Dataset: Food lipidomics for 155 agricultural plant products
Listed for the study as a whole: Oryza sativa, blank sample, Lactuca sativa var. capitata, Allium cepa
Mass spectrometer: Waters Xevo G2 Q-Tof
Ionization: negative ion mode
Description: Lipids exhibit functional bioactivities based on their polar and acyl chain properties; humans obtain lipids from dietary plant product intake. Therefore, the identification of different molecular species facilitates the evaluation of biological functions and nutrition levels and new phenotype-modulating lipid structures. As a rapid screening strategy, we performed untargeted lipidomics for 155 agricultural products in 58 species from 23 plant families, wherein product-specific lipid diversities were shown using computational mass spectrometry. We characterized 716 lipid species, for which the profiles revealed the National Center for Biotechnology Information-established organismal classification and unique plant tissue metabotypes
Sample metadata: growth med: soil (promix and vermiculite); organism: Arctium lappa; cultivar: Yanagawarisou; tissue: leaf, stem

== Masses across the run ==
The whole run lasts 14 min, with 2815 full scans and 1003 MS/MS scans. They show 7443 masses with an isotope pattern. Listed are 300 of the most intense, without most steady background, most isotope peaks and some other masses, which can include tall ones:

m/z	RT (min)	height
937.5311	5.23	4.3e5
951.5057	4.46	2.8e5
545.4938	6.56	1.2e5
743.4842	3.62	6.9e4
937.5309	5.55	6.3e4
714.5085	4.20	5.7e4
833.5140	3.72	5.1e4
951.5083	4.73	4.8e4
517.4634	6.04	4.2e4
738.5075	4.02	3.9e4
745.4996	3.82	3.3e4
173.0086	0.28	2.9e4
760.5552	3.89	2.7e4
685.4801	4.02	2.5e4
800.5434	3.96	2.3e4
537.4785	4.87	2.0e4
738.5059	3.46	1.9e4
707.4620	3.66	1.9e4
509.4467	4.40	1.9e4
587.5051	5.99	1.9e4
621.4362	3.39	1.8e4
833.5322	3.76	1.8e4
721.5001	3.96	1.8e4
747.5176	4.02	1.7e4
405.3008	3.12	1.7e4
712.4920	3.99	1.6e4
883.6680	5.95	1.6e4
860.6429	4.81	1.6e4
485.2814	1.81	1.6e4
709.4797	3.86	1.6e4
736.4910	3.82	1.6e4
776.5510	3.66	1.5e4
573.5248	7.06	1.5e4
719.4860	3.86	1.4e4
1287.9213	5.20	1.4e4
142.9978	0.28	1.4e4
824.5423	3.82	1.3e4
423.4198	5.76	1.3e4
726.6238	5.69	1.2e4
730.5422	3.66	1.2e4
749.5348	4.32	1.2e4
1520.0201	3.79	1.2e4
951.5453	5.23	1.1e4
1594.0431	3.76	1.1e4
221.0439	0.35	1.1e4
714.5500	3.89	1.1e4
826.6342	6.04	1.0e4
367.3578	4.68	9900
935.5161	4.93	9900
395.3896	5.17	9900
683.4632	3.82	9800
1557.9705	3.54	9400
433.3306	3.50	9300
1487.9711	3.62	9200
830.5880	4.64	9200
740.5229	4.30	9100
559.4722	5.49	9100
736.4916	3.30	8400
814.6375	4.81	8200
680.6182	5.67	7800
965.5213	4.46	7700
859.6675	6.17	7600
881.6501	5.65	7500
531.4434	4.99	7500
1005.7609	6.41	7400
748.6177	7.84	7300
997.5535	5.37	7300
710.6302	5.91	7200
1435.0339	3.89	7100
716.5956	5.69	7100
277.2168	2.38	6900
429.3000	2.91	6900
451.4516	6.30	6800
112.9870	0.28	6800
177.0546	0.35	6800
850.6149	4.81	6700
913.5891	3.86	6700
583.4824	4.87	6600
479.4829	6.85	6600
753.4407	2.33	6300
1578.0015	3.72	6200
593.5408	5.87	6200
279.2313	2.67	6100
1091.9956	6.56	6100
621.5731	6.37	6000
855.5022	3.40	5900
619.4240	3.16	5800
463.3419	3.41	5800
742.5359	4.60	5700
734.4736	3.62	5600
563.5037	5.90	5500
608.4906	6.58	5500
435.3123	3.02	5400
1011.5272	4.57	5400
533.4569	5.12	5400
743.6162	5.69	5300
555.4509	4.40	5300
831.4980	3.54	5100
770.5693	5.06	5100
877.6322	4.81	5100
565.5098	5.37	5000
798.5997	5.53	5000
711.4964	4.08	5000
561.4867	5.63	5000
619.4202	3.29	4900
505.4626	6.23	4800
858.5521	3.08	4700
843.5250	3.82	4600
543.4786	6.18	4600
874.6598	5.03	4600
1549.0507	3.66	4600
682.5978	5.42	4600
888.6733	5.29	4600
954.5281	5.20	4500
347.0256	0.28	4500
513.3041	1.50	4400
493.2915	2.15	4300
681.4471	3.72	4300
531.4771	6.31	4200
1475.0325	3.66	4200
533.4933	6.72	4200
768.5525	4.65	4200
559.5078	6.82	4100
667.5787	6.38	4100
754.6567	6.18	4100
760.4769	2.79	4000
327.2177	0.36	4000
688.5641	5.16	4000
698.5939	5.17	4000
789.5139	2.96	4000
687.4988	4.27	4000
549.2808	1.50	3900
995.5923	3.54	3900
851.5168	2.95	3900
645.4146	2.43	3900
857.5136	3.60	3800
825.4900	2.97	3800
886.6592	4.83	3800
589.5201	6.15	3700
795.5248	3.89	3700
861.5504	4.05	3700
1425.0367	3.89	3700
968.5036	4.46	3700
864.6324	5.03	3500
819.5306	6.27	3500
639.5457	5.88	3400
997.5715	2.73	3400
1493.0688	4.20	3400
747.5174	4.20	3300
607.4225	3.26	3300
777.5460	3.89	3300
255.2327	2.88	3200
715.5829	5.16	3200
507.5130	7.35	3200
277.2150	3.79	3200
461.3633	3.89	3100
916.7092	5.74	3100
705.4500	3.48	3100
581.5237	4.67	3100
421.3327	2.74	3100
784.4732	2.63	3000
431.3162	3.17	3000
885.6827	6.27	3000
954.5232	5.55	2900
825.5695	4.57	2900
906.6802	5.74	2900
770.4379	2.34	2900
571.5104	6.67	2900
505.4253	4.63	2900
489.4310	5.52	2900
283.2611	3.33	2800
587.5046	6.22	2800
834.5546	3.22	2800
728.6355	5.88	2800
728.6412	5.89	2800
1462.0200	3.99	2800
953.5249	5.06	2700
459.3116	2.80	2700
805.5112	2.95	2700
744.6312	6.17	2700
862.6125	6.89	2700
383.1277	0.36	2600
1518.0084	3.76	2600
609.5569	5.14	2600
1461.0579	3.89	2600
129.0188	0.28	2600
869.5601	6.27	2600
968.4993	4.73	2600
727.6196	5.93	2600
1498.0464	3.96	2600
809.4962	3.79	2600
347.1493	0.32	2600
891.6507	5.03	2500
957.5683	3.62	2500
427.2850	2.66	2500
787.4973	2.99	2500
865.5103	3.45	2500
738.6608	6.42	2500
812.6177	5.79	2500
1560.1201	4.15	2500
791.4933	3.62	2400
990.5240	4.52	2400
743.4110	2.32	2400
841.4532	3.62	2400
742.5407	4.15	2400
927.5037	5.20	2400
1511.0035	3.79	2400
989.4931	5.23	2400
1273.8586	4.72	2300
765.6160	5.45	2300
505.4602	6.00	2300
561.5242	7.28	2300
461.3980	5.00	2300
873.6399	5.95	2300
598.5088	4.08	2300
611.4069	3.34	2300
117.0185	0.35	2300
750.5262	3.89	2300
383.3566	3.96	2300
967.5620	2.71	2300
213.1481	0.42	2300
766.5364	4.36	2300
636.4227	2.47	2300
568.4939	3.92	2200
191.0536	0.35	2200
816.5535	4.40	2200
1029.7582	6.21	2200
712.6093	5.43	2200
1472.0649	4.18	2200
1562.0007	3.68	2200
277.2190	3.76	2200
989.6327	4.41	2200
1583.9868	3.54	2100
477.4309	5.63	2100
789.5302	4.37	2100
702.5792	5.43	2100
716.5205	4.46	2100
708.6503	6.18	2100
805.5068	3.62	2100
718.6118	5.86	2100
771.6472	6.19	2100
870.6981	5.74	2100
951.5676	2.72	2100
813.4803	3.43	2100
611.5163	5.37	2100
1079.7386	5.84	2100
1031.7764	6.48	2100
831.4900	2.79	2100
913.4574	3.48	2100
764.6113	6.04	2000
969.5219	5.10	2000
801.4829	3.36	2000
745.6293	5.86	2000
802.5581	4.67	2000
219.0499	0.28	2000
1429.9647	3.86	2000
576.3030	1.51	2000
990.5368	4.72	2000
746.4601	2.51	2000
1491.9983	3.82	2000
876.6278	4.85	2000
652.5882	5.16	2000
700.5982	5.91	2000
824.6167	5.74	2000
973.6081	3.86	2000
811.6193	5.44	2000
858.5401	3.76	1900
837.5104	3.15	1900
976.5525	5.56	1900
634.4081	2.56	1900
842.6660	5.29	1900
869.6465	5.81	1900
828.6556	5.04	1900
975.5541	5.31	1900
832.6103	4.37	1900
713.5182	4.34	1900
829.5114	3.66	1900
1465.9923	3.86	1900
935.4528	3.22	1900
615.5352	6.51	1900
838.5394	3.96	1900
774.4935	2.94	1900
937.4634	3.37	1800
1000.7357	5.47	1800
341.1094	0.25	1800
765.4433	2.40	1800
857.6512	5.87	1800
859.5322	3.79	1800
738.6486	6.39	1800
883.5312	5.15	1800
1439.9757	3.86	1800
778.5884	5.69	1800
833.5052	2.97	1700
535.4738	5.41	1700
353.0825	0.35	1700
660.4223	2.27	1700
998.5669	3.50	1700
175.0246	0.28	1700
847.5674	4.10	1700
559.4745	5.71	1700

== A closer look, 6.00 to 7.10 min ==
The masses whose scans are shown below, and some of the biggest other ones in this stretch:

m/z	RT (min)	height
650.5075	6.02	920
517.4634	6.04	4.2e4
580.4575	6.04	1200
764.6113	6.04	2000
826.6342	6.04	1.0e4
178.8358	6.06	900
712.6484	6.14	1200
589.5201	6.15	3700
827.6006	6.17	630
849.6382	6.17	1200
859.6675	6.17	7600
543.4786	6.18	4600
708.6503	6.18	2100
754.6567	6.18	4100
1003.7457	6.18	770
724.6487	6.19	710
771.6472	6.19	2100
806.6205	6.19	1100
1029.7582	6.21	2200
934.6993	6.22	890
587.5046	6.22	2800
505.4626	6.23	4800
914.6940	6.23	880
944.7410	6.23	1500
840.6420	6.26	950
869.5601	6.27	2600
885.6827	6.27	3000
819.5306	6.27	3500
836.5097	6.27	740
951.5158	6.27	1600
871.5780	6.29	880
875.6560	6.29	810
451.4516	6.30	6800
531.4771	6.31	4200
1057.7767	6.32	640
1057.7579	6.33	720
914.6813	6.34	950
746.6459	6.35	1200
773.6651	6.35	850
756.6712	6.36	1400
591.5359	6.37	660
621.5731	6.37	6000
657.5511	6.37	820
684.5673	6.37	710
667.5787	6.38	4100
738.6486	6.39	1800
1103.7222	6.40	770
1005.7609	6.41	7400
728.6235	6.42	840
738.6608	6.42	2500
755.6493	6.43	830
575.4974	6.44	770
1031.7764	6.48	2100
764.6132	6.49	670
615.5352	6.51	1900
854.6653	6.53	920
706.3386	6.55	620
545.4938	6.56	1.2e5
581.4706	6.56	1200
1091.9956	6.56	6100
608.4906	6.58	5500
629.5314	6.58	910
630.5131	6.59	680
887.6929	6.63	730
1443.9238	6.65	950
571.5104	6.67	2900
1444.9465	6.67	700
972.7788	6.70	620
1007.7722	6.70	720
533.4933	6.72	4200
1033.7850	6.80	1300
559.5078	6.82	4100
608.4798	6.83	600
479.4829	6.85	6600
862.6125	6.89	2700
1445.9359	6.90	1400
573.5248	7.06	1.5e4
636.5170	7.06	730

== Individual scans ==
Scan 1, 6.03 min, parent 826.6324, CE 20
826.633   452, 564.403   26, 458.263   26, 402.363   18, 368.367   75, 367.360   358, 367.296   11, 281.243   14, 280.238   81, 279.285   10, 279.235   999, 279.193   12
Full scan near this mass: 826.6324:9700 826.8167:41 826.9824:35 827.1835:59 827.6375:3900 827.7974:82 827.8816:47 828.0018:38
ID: Ion C47H89NO8P-, likely [M-H]- of C47H90NO8P; structure open. (p = 0.99). Likely class: Glycerophospholipids.
Fragment ions: 826.633 C47H89NO8P- (precursor) | 367.360 C24H47O2- | 279.235 C18H31O2-

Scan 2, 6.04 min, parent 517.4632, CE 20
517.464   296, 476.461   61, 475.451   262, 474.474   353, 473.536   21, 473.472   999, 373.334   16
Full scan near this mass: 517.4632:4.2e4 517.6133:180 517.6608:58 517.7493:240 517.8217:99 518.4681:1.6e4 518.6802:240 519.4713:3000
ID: Ion C34H61O3-, likely [M-H]- of C34H62O3; structure open. (p = 0.99). Likely class: Pyrans.
Candidates for C34H62O3 [M-H]-, with the chance of each: CCCCCCCCCCCCCCCCCCCCCCCCCCCCCc1cc(O)cc(=O)o1 (in silico): 0.13 | CCCCCCCCCCCCCCCCCCCCCCCCCCC(C)Cc1cc(O)cc(=O)o1 (in silico): 0.03 | none of these: 0.84
Fragment ions: 517.464 C34H61O3- (precursor) | 475.451 C32H59O2- loss of C2H2O | 473.472 C33H61O- loss of CO2

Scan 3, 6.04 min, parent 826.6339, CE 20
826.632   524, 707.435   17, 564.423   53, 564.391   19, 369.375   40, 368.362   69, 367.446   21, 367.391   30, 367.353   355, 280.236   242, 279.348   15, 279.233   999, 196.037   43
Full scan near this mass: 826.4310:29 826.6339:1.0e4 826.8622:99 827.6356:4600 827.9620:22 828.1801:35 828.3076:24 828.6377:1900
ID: Ion C47H89NO8P-, likely [M-H]- of C47H90NO8P; structure open. (p = 1.00). Likely class: Glycerophospholipids.
Fragment ions: 826.632 C47H89NO8P- (precursor) | 279.233 C18H31O2- | 196.037 C5H11NO5P-

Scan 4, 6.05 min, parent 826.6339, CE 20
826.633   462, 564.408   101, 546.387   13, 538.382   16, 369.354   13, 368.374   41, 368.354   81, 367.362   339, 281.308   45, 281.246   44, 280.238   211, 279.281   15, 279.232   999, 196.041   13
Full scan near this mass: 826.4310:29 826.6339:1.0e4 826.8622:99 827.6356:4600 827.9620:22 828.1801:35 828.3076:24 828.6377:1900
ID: [M-H]- of PE 18:2_24:0, C47H90NO8P (rule-based lipid annotation).
Fragment ions: 826.633 C47H89NO8P- (precursor) | 368.354 C23H46NO2- | 281.246 C18H33O2- | 279.232 C18H31O2-

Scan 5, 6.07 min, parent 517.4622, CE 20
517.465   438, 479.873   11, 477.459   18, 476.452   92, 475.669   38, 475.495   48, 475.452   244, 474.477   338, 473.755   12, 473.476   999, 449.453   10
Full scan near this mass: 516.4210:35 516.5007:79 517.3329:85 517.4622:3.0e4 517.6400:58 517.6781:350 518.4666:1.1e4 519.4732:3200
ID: Precursor loses C2H2O to 475.452, CO2 to 473.476.

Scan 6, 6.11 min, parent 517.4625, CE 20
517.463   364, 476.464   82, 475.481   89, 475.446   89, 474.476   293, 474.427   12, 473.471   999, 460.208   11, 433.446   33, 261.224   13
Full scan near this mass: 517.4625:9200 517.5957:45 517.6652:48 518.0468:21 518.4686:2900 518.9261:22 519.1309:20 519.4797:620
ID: Precursor loses CO2 to 473.471. Candidate ion formulas, none certain: C34H61O3-, score 0.27.

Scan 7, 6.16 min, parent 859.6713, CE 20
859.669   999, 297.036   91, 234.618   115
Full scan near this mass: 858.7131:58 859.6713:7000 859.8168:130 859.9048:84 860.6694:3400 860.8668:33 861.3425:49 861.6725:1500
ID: Tentative composition C52H91O9-. This scan alone may not settle the call.

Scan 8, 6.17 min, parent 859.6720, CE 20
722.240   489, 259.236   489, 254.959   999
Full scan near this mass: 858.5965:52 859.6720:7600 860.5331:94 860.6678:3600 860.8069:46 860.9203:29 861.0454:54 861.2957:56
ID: Tentative composition C52H91O9-. This scan alone may not settle the call. Some main peaks are unassigned, so the spectrum may be mixed.

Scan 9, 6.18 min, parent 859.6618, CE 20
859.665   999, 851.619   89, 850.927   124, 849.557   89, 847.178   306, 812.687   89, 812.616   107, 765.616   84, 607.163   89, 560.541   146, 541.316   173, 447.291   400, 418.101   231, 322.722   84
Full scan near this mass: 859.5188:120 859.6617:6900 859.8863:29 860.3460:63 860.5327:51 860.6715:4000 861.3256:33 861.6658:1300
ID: Tentative composition C52H91O9-. This scan alone may not settle the call.

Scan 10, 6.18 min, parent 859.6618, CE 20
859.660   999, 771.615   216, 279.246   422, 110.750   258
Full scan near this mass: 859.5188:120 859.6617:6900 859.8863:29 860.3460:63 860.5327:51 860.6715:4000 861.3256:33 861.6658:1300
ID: Tentative composition C52H91O9-. This scan alone may not settle the call.

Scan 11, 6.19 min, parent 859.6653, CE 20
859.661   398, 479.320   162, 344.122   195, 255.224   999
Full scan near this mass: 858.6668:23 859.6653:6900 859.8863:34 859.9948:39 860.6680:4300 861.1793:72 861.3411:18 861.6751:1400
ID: Tentative composition C52H91O9-. This scan alone may not settle the call. Some main peaks are unassigned, so the spectrum may be mixed.

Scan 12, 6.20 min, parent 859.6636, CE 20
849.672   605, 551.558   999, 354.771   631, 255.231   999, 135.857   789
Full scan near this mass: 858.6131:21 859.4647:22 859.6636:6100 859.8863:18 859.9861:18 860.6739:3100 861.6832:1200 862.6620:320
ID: Tentative composition C52H91O9-. This scan alone may not settle the call.

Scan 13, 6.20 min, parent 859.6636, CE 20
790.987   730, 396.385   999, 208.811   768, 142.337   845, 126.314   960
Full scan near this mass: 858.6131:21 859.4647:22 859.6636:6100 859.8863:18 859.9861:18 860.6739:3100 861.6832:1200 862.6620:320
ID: Tentative composition C52H91O9-. This scan alone may not settle the call. Some main peaks are unassigned, so the spectrum may be mixed.

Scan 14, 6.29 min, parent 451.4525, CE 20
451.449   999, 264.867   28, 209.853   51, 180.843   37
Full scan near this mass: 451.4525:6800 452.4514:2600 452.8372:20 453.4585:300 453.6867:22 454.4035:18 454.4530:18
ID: Tentative composition C30H59O2-. This scan alone may not settle the call.

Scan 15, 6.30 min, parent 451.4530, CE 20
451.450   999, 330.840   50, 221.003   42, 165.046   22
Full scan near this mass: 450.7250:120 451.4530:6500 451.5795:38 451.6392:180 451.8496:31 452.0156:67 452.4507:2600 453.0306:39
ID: Tentative composition C30H59O2-. This scan alone may not settle the call.

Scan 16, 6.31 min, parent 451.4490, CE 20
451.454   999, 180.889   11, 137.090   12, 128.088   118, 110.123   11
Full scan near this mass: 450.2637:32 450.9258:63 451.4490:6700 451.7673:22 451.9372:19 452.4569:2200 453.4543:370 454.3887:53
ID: Tentative composition C30H59O2-. This scan alone may not settle the call.

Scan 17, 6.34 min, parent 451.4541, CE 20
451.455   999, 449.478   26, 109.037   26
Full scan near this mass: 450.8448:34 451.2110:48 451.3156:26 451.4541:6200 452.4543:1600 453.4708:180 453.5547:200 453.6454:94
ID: Tentative composition C30H59O2-. This scan alone may not settle the call.

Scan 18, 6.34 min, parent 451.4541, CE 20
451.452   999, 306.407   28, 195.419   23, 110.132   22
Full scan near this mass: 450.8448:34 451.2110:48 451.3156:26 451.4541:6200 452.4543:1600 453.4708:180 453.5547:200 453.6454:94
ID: Tentative composition C30H59O2-. This scan alone may not settle the call.

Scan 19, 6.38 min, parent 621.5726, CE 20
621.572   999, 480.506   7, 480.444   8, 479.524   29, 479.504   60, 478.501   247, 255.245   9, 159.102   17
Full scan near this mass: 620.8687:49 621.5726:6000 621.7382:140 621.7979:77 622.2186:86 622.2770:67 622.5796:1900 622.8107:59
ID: Candidate ion formulas, none certain: C42H73N2O-, score 0.12.

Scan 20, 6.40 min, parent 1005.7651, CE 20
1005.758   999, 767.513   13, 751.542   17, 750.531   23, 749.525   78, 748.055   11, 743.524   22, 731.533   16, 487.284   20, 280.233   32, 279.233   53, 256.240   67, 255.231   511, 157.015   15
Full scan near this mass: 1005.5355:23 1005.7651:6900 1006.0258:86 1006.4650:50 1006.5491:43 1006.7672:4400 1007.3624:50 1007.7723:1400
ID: Tentative composition C59H105O12-. (p = 0.69).
Fragment ions: 1005.758 C59H105O12- (precursor) | 749.525 C43H73O10- | 743.524 C41H75O11- | 279.233 C18H31O2- | 255.231 C16H31O2-

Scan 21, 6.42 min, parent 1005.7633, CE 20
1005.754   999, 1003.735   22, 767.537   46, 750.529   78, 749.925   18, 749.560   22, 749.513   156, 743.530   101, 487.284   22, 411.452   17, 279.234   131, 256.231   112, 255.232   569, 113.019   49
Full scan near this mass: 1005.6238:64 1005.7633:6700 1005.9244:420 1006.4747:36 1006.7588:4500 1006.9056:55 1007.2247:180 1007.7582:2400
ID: Tentative composition C59H105O12-. (p = 0.69).
Fragment ions: 1005.754 C59H105O12- (precursor) | 749.513 C43H73O10- | 743.530 C41H75O11- | 279.234 C18H31O2- | 255.232 C16H31O2-

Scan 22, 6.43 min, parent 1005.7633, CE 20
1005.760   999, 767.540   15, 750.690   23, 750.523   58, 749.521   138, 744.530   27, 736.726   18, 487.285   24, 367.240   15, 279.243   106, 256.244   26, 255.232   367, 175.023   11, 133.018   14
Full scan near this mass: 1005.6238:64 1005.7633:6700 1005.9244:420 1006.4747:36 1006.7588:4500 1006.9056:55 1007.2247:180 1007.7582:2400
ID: Tentative composition C59H105O12-. (p = 0.69).
Fragment ions: 1005.760 C59H105O12- (precursor) | 749.521 C43H73O10- | 487.285 C32H39O4- | 367.240 C28H31- | 255.232 C16H31O2-

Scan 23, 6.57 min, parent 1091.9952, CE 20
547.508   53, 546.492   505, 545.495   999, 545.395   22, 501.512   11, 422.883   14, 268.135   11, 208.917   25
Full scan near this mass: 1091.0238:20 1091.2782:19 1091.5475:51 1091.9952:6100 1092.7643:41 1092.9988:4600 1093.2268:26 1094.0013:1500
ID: The ion is C72H131O6-. This ion alone may not settle the call. Some main peaks are unassigned, so the spectrum may be mixed.

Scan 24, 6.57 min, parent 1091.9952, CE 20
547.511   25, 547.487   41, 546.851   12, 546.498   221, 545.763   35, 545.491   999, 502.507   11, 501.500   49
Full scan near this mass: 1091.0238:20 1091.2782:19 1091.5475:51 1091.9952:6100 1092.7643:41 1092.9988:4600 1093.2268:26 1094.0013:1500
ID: The ion is C72H131O6-. This ion alone may not settle the call. Some main peaks are unassigned, so the spectrum may be mixed.

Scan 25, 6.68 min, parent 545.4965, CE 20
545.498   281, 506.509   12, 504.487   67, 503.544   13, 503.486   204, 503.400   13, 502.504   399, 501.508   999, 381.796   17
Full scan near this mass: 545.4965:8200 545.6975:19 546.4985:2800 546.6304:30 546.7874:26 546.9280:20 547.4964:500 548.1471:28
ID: Ion C36H65O3-, likely [M-H]- of C36H66O3; structure open.

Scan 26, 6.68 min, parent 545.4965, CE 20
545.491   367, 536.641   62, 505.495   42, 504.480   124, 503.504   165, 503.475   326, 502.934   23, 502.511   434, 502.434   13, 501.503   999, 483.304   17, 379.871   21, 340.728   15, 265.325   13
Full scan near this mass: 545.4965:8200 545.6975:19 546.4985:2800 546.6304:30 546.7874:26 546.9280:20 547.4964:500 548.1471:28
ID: Ion C36H65O3-, likely [M-H]- of C36H66O3; structure open.

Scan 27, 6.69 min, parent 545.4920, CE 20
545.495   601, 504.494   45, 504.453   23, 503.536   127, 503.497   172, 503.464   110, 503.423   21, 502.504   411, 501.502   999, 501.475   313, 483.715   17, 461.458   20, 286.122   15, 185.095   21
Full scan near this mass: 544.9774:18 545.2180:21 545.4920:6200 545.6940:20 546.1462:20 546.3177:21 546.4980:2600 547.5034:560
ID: Ion C36H65O3-, likely [M-H]- of C36H66O3; structure open.

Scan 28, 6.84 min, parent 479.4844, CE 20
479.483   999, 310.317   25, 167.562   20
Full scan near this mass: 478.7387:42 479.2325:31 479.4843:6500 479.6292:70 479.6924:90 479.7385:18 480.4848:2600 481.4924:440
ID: Tentative composition C32H63O2-. This scan alone may not settle the call.

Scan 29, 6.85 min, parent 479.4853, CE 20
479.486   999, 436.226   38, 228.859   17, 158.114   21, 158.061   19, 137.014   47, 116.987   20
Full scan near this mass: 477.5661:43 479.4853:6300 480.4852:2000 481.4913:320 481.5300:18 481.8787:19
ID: Tentative composition C32H63O2-. This scan alone may not settle the call.

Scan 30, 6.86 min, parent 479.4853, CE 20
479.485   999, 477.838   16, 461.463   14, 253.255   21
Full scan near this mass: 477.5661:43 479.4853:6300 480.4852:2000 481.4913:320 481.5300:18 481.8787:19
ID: Tentative composition C32H63O2-. This scan alone may not settle the call.

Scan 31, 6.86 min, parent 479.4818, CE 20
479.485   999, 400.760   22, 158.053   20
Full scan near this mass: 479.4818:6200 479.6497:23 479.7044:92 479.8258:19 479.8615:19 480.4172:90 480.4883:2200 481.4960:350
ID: Tentative composition C32H63O2-. This scan alone may not settle the call.

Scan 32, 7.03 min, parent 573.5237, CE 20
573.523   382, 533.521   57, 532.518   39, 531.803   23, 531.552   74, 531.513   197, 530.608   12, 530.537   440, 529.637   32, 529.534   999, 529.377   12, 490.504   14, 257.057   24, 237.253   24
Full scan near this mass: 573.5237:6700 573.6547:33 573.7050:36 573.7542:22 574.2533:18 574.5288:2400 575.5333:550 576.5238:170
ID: Ion C38H69O3-, likely [M-H]- of C38H70O3; structure open. (p = 0.87).
Candidates for C38H70O3 [M-H]-, with the chance of each: CCCCCCCCCCCCCCCCCCCCCCCCCCCCCCCCCc1cc(O)cc(=O)o1 (in silico): 0.13 | none of these: 0.87
Fragment ions: 573.523 C38H69O3- (precursor) | 531.513 C36H67O2- loss of C2H2O | 529.534 C37H69O- loss of CO2

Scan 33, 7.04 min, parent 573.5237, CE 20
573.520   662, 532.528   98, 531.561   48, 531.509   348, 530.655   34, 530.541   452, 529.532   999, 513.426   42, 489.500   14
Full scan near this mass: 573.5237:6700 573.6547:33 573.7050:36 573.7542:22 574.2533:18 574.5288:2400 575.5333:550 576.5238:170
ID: Ion C38H69O3-, likely [M-H]- of C38H70O3; structure open. (p = 0.84).
Candidates for C38H70O3 [M-H]-, with the chance of each: CCCCCCCCCCCCCCCCCCCCCCCCCCCCCCCCCc1cc(O)cc(=O)o1 (in silico): 0.13 | none of these: 0.87
Fragment ions: 573.520 C38H69O3- (precursor) | 531.509 C36H67O2- loss of C2H2O | 529.532 C37H69O- loss of CO2

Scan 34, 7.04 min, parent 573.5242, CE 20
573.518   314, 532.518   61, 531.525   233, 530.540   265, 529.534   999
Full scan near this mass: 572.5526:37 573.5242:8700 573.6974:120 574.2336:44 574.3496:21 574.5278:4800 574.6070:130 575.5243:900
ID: Ion C38H69O3-, likely [M-H]- of C38H70O3; structure open. (p = 0.88). Likely class: Pyrans.
Candidates for C38H70O3 [M-H]-, with the chance of each: CCCCCCCCCCCCCCCCCCCCCCCCCCCCCCCCCc1cc(O)cc(=O)o1 (in silico): 0.13 | none of these: 0.87
Fragment ions: 573.518 C38H69O3- (precursor) | 529.534 C37H69O- loss of CO2

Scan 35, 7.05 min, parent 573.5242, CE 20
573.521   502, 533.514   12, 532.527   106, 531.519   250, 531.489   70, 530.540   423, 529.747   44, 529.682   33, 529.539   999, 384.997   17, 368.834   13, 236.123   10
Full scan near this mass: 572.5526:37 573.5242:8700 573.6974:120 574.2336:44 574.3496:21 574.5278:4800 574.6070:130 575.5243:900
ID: The ion is C38H69O3-. This scan alone may not settle the call.

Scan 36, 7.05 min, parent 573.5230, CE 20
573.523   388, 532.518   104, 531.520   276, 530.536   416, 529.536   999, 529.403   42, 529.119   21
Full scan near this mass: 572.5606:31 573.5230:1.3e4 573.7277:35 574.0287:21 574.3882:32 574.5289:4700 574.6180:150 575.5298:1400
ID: Ion C38H69O3-, likely [M-H]- of C38H70O3; structure open. (p = 0.88). Likely class: Pyrans.
Candidates for C38H70O3 [M-H]-, with the chance of each: CCCCCCCCCCCCCCCCCCCCCCCCCCCCCCCCCc1cc(O)cc(=O)o1 (in silico): 0.13 | none of these: 0.87
Fragment ions: 573.523 C38H69O3- (precursor) | 529.536 C37H69O- loss of CO2

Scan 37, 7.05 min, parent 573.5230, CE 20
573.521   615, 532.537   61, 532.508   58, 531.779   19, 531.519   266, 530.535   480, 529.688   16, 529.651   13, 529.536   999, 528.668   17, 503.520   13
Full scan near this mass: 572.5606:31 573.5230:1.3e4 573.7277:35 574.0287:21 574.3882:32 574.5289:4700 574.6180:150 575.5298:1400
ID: Ion C38H69O3-, likely [M-H]- of C38H70O3; structure open. (p = 0.87). Likely class: Pyrans.
Candidates for C38H70O3 [M-H]-, with the chance of each: CCCCCCCCCCCCCCCCCCCCCCCCCCCCCCCCCc1cc(O)cc(=O)o1 (in silico): 0.13 | none of these: 0.87
Fragment ions: 573.521 C38H69O3- (precursor) | 529.536 C37H69O- loss of CO2

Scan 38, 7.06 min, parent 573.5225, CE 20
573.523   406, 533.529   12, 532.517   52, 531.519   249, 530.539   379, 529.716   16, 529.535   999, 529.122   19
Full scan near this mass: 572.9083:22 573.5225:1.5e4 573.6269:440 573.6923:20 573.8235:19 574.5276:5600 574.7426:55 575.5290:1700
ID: Ion C38H69O3-, likely [M-H]- of C38H70O3; structure open. (p = 0.88). Likely class: Pyrans.
Candidates for C38H70O3 [M-H]-, with the chance of each: CCCCCCCCCCCCCCCCCCCCCCCCCCCCCCCCCc1cc(O)cc(=O)o1 (in silico): 0.13 | none of these: 0.87
Fragment ions: 573.523 C38H69O3- (precursor) | 529.535 C37H69O- loss of CO2

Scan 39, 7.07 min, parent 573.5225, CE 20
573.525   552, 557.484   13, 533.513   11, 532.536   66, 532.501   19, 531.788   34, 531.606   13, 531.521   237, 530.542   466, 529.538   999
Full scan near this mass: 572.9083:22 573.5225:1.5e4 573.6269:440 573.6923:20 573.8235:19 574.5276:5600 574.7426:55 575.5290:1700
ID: Ion C38H69O3-, likely [M-H]- of C38H70O3; structure open. (p = 0.87). Likely class: Pyrans.
Candidates for C38H70O3 [M-H]-, with the chance of each: CCCCCCCCCCCCCCCCCCCCCCCCCCCCCCCCCc1cc(O)cc(=O)o1 (in silico): 0.13 | none of these: 0.87
Fragment ions: 573.525 C38H69O3- (precursor) | 529.538 C37H69O- loss of CO2

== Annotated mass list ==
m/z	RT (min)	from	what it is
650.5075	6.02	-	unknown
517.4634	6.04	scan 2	probably C34H62O3 [M-H]-
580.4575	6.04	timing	probably [M+NO3]- of the molecule that gives 517.4634 (C34H62O3)
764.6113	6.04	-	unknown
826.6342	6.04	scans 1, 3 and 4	PE 18:2_24:0, C47H90NO8P [M-H]-
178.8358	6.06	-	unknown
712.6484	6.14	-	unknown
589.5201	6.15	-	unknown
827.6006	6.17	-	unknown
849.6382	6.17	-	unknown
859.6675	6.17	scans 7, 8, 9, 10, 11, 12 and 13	tentatively C52H91O9-
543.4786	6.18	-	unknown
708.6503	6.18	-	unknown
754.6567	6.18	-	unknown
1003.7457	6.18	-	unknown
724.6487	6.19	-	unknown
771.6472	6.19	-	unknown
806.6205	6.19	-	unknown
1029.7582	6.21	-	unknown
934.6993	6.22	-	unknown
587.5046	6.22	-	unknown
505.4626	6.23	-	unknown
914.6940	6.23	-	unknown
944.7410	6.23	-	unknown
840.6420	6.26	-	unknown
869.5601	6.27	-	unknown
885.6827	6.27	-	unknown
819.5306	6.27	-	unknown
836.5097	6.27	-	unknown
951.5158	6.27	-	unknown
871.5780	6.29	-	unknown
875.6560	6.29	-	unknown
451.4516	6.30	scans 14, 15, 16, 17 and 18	tentatively C30H59O2-
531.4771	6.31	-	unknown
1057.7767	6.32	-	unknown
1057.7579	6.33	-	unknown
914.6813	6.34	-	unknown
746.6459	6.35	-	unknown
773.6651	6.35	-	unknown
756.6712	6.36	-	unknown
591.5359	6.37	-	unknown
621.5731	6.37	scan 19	unknown
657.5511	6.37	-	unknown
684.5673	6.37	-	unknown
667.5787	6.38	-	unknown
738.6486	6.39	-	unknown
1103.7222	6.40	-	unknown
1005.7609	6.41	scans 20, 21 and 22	tentatively C59H105O12-
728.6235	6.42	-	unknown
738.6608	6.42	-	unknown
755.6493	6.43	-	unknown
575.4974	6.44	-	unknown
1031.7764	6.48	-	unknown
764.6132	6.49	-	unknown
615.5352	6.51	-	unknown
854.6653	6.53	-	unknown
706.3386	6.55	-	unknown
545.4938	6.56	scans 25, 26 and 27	probably C36H66O3 [M-H]-
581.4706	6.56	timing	probably [M+Cl]- of the molecule that gives 545.4938 (C36H66O3)
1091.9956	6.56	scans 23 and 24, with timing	probably [2M-H]- of the molecule that gives 545.4938 (C36H66O3)
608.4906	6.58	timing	probably [M+NO3]- of the molecule that gives 545.4938 (C36H66O3)
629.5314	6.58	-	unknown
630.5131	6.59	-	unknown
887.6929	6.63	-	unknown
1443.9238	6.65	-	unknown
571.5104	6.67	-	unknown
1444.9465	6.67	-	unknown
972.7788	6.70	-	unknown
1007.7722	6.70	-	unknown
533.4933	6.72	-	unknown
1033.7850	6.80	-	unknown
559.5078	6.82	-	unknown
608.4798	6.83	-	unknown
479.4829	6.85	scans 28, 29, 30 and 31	tentatively C32H63O2-
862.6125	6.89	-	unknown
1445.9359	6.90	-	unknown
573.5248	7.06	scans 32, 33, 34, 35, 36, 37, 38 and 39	probably C38H70O3 [M-H]-
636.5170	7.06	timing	probably [M+NO3]- of the molecule that gives 573.5248 (C38H70O3)

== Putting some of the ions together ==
- At 6.04 min, 2 masses probably come from one molecule, C34H62O3: 517.4634 [M-H]- and 580.4575 [M+NO3]-.
- At 6.56 min, 4 masses probably come from one molecule, C36H66O3: 545.4938 [M-H]-, 581.4706 [M+Cl]-, 608.4906 [M+NO3]- and 1091.9956 [2M-H]-.
- At 7.06 min, 2 masses probably come from one molecule, C38H70O3: 573.5248 [M-H]- and 636.5170 [M+NO3]-.